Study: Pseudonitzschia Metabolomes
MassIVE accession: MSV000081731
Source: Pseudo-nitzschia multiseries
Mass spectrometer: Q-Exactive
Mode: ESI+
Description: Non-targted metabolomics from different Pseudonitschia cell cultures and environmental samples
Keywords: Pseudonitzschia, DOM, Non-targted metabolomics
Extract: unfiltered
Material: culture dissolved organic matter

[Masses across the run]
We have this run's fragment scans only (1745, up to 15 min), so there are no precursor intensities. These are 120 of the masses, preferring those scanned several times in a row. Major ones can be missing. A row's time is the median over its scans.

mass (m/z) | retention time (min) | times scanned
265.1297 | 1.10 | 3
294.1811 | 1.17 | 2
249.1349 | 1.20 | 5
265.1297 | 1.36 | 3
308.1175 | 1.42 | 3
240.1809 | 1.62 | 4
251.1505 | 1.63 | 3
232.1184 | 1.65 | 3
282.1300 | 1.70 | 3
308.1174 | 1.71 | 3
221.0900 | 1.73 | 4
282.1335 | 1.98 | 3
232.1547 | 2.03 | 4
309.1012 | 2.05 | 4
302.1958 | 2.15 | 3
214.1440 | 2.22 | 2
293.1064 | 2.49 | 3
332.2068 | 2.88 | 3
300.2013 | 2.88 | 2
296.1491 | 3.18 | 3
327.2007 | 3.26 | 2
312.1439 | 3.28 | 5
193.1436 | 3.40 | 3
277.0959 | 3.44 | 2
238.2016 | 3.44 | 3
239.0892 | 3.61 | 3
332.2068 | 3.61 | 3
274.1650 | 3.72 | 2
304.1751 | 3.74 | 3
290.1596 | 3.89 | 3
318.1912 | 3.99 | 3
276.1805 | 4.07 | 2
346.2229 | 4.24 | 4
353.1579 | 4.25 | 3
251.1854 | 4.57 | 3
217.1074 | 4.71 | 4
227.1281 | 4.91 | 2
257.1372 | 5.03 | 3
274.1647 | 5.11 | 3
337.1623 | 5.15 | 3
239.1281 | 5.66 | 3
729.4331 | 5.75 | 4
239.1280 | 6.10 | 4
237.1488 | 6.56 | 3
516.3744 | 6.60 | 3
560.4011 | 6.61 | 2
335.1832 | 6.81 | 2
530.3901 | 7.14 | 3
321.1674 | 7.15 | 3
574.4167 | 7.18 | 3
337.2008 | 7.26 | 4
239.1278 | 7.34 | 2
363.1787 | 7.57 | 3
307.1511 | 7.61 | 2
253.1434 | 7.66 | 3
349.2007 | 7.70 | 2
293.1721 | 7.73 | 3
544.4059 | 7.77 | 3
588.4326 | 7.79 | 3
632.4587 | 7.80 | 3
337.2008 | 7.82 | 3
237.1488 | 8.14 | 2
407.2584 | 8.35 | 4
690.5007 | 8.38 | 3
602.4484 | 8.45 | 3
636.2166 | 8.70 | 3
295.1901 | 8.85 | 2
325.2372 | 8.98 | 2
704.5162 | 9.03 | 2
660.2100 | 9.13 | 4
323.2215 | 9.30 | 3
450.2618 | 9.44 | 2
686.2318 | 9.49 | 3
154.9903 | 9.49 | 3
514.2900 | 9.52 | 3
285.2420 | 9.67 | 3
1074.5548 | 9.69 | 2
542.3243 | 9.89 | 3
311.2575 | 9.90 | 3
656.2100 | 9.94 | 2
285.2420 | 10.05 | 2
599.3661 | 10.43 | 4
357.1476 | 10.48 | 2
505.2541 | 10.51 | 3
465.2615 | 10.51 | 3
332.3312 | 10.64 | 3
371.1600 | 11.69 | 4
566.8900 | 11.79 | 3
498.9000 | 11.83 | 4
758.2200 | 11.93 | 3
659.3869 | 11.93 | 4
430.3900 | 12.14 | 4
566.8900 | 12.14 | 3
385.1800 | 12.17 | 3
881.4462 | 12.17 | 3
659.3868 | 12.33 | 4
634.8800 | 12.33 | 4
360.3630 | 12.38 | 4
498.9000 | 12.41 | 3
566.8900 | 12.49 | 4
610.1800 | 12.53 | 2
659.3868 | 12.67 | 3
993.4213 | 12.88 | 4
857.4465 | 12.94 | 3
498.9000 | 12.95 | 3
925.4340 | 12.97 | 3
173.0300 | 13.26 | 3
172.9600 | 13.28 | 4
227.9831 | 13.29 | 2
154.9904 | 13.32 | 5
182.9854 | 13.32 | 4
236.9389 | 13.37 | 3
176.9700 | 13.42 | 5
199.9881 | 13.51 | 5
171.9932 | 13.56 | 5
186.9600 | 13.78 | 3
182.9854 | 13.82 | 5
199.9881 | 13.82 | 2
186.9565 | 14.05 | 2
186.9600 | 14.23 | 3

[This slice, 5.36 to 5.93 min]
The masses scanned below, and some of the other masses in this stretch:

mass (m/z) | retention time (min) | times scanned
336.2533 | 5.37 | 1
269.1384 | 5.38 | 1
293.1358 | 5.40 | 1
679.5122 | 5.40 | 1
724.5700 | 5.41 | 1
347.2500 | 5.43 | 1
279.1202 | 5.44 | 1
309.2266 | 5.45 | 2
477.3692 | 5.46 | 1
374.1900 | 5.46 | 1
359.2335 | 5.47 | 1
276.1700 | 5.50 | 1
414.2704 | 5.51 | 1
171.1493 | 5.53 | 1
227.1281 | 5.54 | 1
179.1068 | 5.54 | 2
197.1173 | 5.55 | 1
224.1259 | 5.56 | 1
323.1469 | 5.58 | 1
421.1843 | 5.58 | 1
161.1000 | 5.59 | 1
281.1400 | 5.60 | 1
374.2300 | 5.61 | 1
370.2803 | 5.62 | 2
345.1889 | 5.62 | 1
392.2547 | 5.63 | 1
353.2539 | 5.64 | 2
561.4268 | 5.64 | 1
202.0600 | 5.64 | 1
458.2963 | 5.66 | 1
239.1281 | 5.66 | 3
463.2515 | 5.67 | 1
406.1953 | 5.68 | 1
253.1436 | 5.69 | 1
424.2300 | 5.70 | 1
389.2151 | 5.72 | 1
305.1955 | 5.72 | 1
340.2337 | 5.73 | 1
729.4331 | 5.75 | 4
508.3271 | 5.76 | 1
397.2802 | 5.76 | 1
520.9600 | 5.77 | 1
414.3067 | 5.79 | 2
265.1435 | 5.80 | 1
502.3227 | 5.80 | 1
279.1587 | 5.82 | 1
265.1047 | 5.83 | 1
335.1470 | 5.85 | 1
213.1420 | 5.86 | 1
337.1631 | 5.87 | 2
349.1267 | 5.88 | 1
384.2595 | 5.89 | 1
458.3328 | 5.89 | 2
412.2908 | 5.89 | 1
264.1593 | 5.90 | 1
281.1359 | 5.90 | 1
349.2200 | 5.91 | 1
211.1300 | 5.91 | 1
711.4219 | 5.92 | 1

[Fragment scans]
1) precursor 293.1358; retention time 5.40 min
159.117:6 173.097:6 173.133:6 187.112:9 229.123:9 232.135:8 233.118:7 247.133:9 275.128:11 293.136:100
Ion formula C14H22NaO5+; adduct and structure open. This ion alone may not settle the call.

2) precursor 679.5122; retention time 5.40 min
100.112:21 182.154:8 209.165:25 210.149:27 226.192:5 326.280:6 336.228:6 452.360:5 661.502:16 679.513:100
Mass differences fit H2O to 661.502. Fragments: 210.149 C12H20NO2+, 209.165 C12H21N2O+, 100.112 C6H14N+. Tentatively O=C1CCCCC(=O)NCCCCCCNC(=O)CCCCC(=O)NCCCCCCNC(=O)CCCCC(=O)NCCCCCCN1 or a related isomer (C36H66N6O6, [M+H]+). Class: Lactams.
Candidates for C36H66N6O6 [M+H]+, with the chance of each:
  0.35 O=C1CCCCC(=O)NCCCCCCNC(=O)CCCCC(=O)NCCCCCCNC(=O)CCCCC(=O)NCCCCCCN1
  0.65 none of these

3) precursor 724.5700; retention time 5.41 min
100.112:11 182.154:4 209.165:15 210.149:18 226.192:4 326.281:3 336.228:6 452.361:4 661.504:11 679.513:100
Mass differences fit C2H7N to 679.513. Low-mass fragments fit 100.112 C6H14N+. No confident formula. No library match.

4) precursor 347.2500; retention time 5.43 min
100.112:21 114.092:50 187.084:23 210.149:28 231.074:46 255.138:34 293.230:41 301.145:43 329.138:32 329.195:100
Low-mass fragments fit 114.092 C6H12NO+, 100.112 C6H14N+. No confident formula. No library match.

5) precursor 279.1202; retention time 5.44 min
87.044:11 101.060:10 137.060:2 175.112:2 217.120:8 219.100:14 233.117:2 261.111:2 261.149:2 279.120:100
Mass differences fit H2O to 261.111, C2H4O2 to 219.100. Likely formula C13H20O5 ([M+Na]+, ion C13H20NaO5+). This scan alone may not settle the call.

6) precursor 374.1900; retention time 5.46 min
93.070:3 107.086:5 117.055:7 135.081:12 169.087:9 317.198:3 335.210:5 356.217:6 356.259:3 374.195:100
Low-mass fragments fit 135.081 C9H11O+, 117.055 C5H9O3+, 107.086 C8H11+, 93.070 C7H9+. No confident formula. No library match.

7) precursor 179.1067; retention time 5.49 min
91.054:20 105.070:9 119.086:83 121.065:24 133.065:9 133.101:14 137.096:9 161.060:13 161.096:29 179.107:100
Assigned product ions: 161.096 C11H13O+, 121.065 C8H9O+, 119.086 C9H11+. Ion formula C11H15O2+; adduct and structure open.

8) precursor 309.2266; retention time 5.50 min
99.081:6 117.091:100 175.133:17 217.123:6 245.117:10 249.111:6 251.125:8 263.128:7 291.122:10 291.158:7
Likely formula C15H32O6 ([M+H]+, ion C15H33O6+). This scan alone may not settle the call.

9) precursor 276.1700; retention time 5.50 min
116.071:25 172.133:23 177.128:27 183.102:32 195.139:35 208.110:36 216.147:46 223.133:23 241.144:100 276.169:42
Low-mass fragments fit 172.133 C9H18NO2+, 116.071 C5H10NO2+. No confident formula. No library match.

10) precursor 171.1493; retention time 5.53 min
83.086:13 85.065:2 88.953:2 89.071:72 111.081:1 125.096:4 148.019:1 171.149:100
Fragment formulas: 125.096 C8H13O+, 89.071 C3H9N2O+, 83.086 C6H11+. Likely formula C9H18N2O ([M+H]+, ion C9H19N2O+).
Candidates for C9H18N2O [M+H]+, with the chance of each:
  0.08 2-amino-N-cyclohexylpropanamide, CC(N)C(=O)NC1CCCCC1
  0.04 2-(methylamino)-N-(1-methylcyclopentyl)acetamide, CNCC(=O)NC1(C)CCCC1
  0.04 1-Cyclohexyl-3-ethylurea, CCNC(=O)NC1CCCCC1
  0.84 none of these

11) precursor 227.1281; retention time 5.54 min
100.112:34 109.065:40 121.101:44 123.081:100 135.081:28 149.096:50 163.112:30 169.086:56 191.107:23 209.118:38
Mass differences fit H2O to 209.118, 2 H2O to 191.107, CH2O2 + H2O to 163.112. Likely formula C12H18O4 ([M+H]+, ion C12H19O4+).

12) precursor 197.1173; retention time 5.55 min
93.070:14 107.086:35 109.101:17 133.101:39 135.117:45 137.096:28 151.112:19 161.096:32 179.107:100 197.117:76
Assigned product ions: 179.107 C11H15O2+, 135.117 C10H15+, 133.101 C10H13+, 107.086 C8H11+. Level 2: Loliolide | C11H16O3 | [M+H]+ | CC1(C)CC(O)CC2(C)OC(=O)C=C12. Compound class: Organoheterocyclic compounds > Benzofurans.

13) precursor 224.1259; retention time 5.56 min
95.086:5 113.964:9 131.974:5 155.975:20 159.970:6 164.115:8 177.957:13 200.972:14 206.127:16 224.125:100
Likely inorganic or metal-containing ion. This scan alone may not settle the call.

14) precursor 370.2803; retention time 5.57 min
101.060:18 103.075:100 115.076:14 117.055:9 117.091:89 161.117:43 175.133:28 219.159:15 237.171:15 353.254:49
Likely formula C17H36O7 ([M+NH4]+, ion C17H40NO7+). Class: Organooxygen compounds.
Candidates for C17H36O7 [M+NH4]+, with the chance of each:
  0.07 CC(O)COC(C)COC(C)COC(C)COC(C)COCCO (in silico)
  0.03 OCCCOCCCOCCCOCCCOCCOCCCO (in silico)
  0.90 none of these

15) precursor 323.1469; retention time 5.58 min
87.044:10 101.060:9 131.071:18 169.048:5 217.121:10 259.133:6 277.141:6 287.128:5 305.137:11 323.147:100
Mass differences fit H2O to 305.137, CH2O2 to 277.141. Low-mass fragments fit 131.071 C6H11O3+, 101.060 C5H9O2+, 87.044 C4H7O2+. Ranked ion formulas (unconfirmed): C15H24NaO6+ 0.29. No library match.

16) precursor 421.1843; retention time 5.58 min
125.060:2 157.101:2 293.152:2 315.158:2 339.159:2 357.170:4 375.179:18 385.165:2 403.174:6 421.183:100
Mass differences fit H2O to 403.174, CH2O2 to 375.179, CH2O2 + H2O to 357.170. Low-mass fragments fit 157.101 C12H13+. Ranked ion formulas (unconfirmed): C21H26N4NaO4+ 0.10. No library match.

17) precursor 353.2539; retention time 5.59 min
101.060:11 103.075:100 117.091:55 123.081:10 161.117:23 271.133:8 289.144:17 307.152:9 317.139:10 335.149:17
Elutes with scan 14, and together they fit one molecule, C17H36O7, as [M+NH4]+ there and [M+H]+ here. The ion is then C17H37O7+.

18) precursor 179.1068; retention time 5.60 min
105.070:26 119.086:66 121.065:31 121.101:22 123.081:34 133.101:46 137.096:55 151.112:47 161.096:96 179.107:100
Assigned product ions: 161.096 C11H13O+, 151.112 C10H15O+, 137.096 C9H13O+, 119.086 C9H11+. Ion formula C11H15O2+; adduct and structure open.

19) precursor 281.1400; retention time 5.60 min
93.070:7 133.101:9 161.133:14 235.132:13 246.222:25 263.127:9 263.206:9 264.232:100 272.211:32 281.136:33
Ion formula probably C15H21O5+. This scan alone may not settle the call. Some main peaks are unassigned, so the spectrum may be mixed.

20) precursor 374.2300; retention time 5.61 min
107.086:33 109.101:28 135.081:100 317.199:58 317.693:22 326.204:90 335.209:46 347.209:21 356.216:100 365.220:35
Low-mass fragments fit 135.081 C9H11O+, 109.101 C8H13+, 107.086 C8H11+. No confident formula. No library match.

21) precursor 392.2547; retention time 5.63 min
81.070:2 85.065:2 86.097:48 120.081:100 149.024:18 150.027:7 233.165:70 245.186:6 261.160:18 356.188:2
Assigned ions: 233.165 C14H21N2O+, 120.081 C8H10N+. Tentatively Phe-Leu-Leu, CC(C)CC(NC(=O)C(CC(C)C)NC(=O)C(N)Cc1ccccc1)C(=O)O or a related isomer (C21H33N3O4, [M+H]+). Class: Polypeptides.
Candidates for C21H33N3O4 [M+H]+, with the chance of each:
  0.34 Phe-Leu-Leu, CC(C)CC(NC(=O)C(CC(C)C)NC(=O)C(N)Cc1ccccc1)C(=O)O
  0.14 Phe-Leu-Ile, CCC(C)C(NC(=O)C(CC(C)C)NC(=O)C(N)Cc1ccccc1)C(=O)O
  0.08 Phe-Ile-Leu, CCC(C)C(NC(=O)C(N)Cc1ccccc1)C(=O)NC(CC(C)C)C(=O)O
  0.05 Phe-Ile-Ile, CCC(C)C(NC(=O)C(NC(=O)C(N)Cc1ccccc1)C(C)CC)C(=O)O
  0.39 none of these

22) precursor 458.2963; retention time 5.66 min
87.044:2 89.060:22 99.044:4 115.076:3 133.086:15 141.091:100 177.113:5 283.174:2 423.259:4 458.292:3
Peaks explained: 177.113 C8H17O4+, 141.091 C8H13O2+, 133.086 C6H13O3+, 89.060 C4H9O2+. Likely formula C20H40O10 ([M+NH4]+, ion C20H44NO10+).

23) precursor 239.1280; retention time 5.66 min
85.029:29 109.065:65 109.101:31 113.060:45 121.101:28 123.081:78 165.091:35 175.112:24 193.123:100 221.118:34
Fragment formulas: 193.123 C12H17O2+, 123.081 C8H11O+, 109.065 C7H9O+. Likely formula C13H18O4 ([M+H]+, ion C13H19O4+).

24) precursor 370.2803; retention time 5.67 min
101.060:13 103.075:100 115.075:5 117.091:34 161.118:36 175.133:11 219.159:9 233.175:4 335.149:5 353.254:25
Fragment formulas: 161.118 C8H17O3+, 103.075 C5H11O2+. Likely formula C17H36O7 ([M+NH4]+, ion C17H40NO7+). Class: Organooxygen compounds.
Candidates for C17H36O7 [M+NH4]+, with the chance of each:
  0.07 CC(O)COC(C)COC(C)COC(C)COC(C)COCCO (in silico)
  0.03 OCCCOCCCOCCCOCCCOCCOCCCO (in silico)
  0.90 none of these

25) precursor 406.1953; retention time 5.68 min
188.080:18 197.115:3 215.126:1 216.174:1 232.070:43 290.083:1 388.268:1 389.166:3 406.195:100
Peaks explained: 232.070 C9H11N3NaO3+, 197.115 C9H18NaO3+, 188.080 C8H11N3NaO+. Ion formula probably C18H29N3NaO6+.

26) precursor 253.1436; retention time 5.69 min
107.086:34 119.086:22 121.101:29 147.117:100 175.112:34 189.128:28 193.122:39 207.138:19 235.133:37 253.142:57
Assigned product ions: 235.133 C14H19O3+, 193.122 C12H17O2+, 175.112 C12H15O+, 147.117 C11H15+. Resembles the [M+H-H2O]+ spectrum of artemisinin (CC1CCC2C(C)C(=O)OC3OC4(C)CCC1C32OO4, m/z 265.1434); the precursor differs by -C. That gives C14H21O4+. Treat the relationship as a lead only.

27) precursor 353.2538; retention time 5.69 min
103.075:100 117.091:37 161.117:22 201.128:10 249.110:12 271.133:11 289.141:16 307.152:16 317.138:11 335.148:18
Elutes with scan 14, and the two masses fit one molecule, C17H36O7, as [M+NH4]+ there and [M+H]+ here. So this ion is probably C17H37O7+.

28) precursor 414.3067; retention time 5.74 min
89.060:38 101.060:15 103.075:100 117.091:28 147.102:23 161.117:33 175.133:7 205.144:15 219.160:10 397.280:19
Peaks explained: 397.280 C19H41O8+, 161.117 C8H17O3+, 147.102 C7H15O3+, 117.091 C6H13O2+, 103.075 C5H11O2+, 89.060 C4H9O2+. Likely formula C19H40O8 ([M+NH4]+, ion C19H44NO8+). Class: Organooxygen compounds.

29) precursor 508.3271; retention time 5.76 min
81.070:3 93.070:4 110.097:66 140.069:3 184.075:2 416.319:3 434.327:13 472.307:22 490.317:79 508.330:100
Assigned ions: 490.317 C28H44NO6+, 472.307 C28H42NO5+, 434.327 C26H44NO4+, 110.097 C7H12N+, 93.070 C7H9+, 81.070 C6H9+. Ion formula C28H46NO7+; adduct and structure open.

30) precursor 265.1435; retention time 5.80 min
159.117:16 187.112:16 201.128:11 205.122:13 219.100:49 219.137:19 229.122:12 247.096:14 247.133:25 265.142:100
Mass differences fit H2O to 247.133, 2 H2O to 229.122, C2H4O2 to 205.122, CH2O2 + H2O to 201.128. Fragment formulas: 247.133 C15H19O3+, 187.112 C13H15O+, 159.117 C12H15+. Ion formula C15H21O4+; adduct and structure open. Class: Prenol lipids.

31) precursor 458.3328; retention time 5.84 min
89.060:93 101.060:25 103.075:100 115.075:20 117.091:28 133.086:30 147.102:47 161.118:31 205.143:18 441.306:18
Likely formula C21H44O9 ([M+NH4]+, ion C21H48NO9+). Class: Organooxygen compounds.

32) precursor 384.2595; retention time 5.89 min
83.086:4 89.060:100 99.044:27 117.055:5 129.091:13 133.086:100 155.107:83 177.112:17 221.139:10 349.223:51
Fragments: 349.223 C17H33O7+, 177.112 C8H17O4+, 155.107 C9H15O2+, 133.086 C6H13O3+, 99.044 C5H7O2+, 89.060 C4H9O2+. Likely formula C17H34O8 ([M+NH4]+, ion C17H38NO8+).

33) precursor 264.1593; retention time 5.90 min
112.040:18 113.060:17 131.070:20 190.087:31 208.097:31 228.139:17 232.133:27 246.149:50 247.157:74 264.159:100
Peaks explained: 246.149 C15H20NO2+, 208.097 C11H14NO3+, 190.087 C11H12NO2+. Ion formula C15H22NO3+; adduct and structure open.

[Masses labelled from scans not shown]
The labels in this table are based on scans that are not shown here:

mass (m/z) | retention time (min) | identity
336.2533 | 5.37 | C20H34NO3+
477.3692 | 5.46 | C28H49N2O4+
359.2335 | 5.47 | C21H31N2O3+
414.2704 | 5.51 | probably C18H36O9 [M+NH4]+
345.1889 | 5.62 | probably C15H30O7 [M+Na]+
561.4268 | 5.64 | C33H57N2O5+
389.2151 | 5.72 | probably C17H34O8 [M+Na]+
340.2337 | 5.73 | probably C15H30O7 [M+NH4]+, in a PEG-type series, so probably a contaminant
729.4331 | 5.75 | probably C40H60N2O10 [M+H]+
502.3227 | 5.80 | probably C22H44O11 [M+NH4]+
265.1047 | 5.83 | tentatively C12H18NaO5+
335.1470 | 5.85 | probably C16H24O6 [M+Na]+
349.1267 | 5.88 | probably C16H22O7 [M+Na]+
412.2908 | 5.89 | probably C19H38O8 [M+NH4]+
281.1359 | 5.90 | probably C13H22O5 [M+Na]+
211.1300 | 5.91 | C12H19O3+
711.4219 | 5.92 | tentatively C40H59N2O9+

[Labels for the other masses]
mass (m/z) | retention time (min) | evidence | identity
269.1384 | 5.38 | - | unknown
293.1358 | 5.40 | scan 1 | probably C14H22NaO5+
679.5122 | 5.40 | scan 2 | tentatively O=C1CCCCC(=O)NCCCCCCNC(=O)CCCCC(=O)NCCCCCCNC(=O)CCCCC(=O)NCCCCCCN1 or an isomer, C36H66N6O6 [M+H]+, usually a lab contaminant
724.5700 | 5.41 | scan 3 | unknown
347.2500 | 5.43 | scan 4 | unknown
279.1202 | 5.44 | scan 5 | probably C13H20O5 [M+Na]+
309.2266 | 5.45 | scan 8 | probably C15H32O6 [M+H]+
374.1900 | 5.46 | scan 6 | unknown
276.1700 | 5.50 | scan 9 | unknown
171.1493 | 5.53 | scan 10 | probably C9H18N2O [M+H]+
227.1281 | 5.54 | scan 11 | probably C12H18O4 [M+H]+
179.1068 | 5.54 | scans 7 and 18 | C11H15O2+
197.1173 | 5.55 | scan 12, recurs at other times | putatively Loliolide, C11H16O3 [M+H]+ (perhaps background, or a peak's tail)
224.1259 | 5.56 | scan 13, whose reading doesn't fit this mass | unknown
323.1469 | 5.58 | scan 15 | unknown
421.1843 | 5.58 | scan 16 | unknown
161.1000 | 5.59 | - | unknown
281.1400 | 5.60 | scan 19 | tentatively C15H21O5+ (the spectrum may be mixed)
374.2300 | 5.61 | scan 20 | unknown
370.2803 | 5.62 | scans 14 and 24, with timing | probably [M+NH4]+ of the molecule that gives 353.2539 (C17H36O7)
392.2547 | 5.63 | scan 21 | tentatively Phe-Leu-Leu or an isomer, C21H33N3O4 [M+H]+
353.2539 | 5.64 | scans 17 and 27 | probably C17H36O7 [M+H]+
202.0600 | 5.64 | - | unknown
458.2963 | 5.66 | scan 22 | probably C20H40O10 [M+NH4]+
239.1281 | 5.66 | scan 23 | probably C13H18O4 [M+H]+
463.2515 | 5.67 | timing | probably [M+Na]+ of the molecule that gives 458.2963 (C20H40O10)
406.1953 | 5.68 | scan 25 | tentatively C18H29N3NaO6+
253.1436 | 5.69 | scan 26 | C14H21O4+
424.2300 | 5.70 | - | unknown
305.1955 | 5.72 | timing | probably [M+H-H2O]+ of the molecule that gives 340.2337 (C15H30O7), in a PEG-type series, so probably a contaminant
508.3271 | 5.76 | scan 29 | C28H46NO7+
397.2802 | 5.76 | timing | probably [M+H]+ of the molecule that gives 414.3067 (C19H40O8)
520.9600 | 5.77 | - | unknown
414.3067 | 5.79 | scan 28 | probably C19H40O8 [M+NH4]+
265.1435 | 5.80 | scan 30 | C15H21O4+
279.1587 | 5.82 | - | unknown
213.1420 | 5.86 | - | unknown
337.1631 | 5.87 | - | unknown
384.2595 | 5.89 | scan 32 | probably C17H34O8 [M+NH4]+, in a PEG-type series, so probably a contaminant
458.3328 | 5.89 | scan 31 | probably C21H44O9 [M+NH4]+
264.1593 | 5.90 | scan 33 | C15H22NO3+
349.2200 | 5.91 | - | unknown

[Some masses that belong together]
- At 5.64 min, 2 masses probably come from one molecule, C17H36O7: 353.2539 [M+H]+ and 370.2803 [M+NH4]+.
- At 5.66 min, 2 masses probably come from one molecule, C20H40O10: 458.2963 [M+NH4]+ and 463.2515 [M+Na]+.
- At 5.73 min, 2 masses probably come from one molecule, C15H30O7, in a PEG-type series, so probably a contaminant: 340.2337 [M+NH4]+ and 305.1955 [M+H-H2O]+.
- At 5.79 min, 2 masses probably come from one molecule, C19H40O8: 414.3067 [M+NH4]+ and 397.2802 [M+H]+.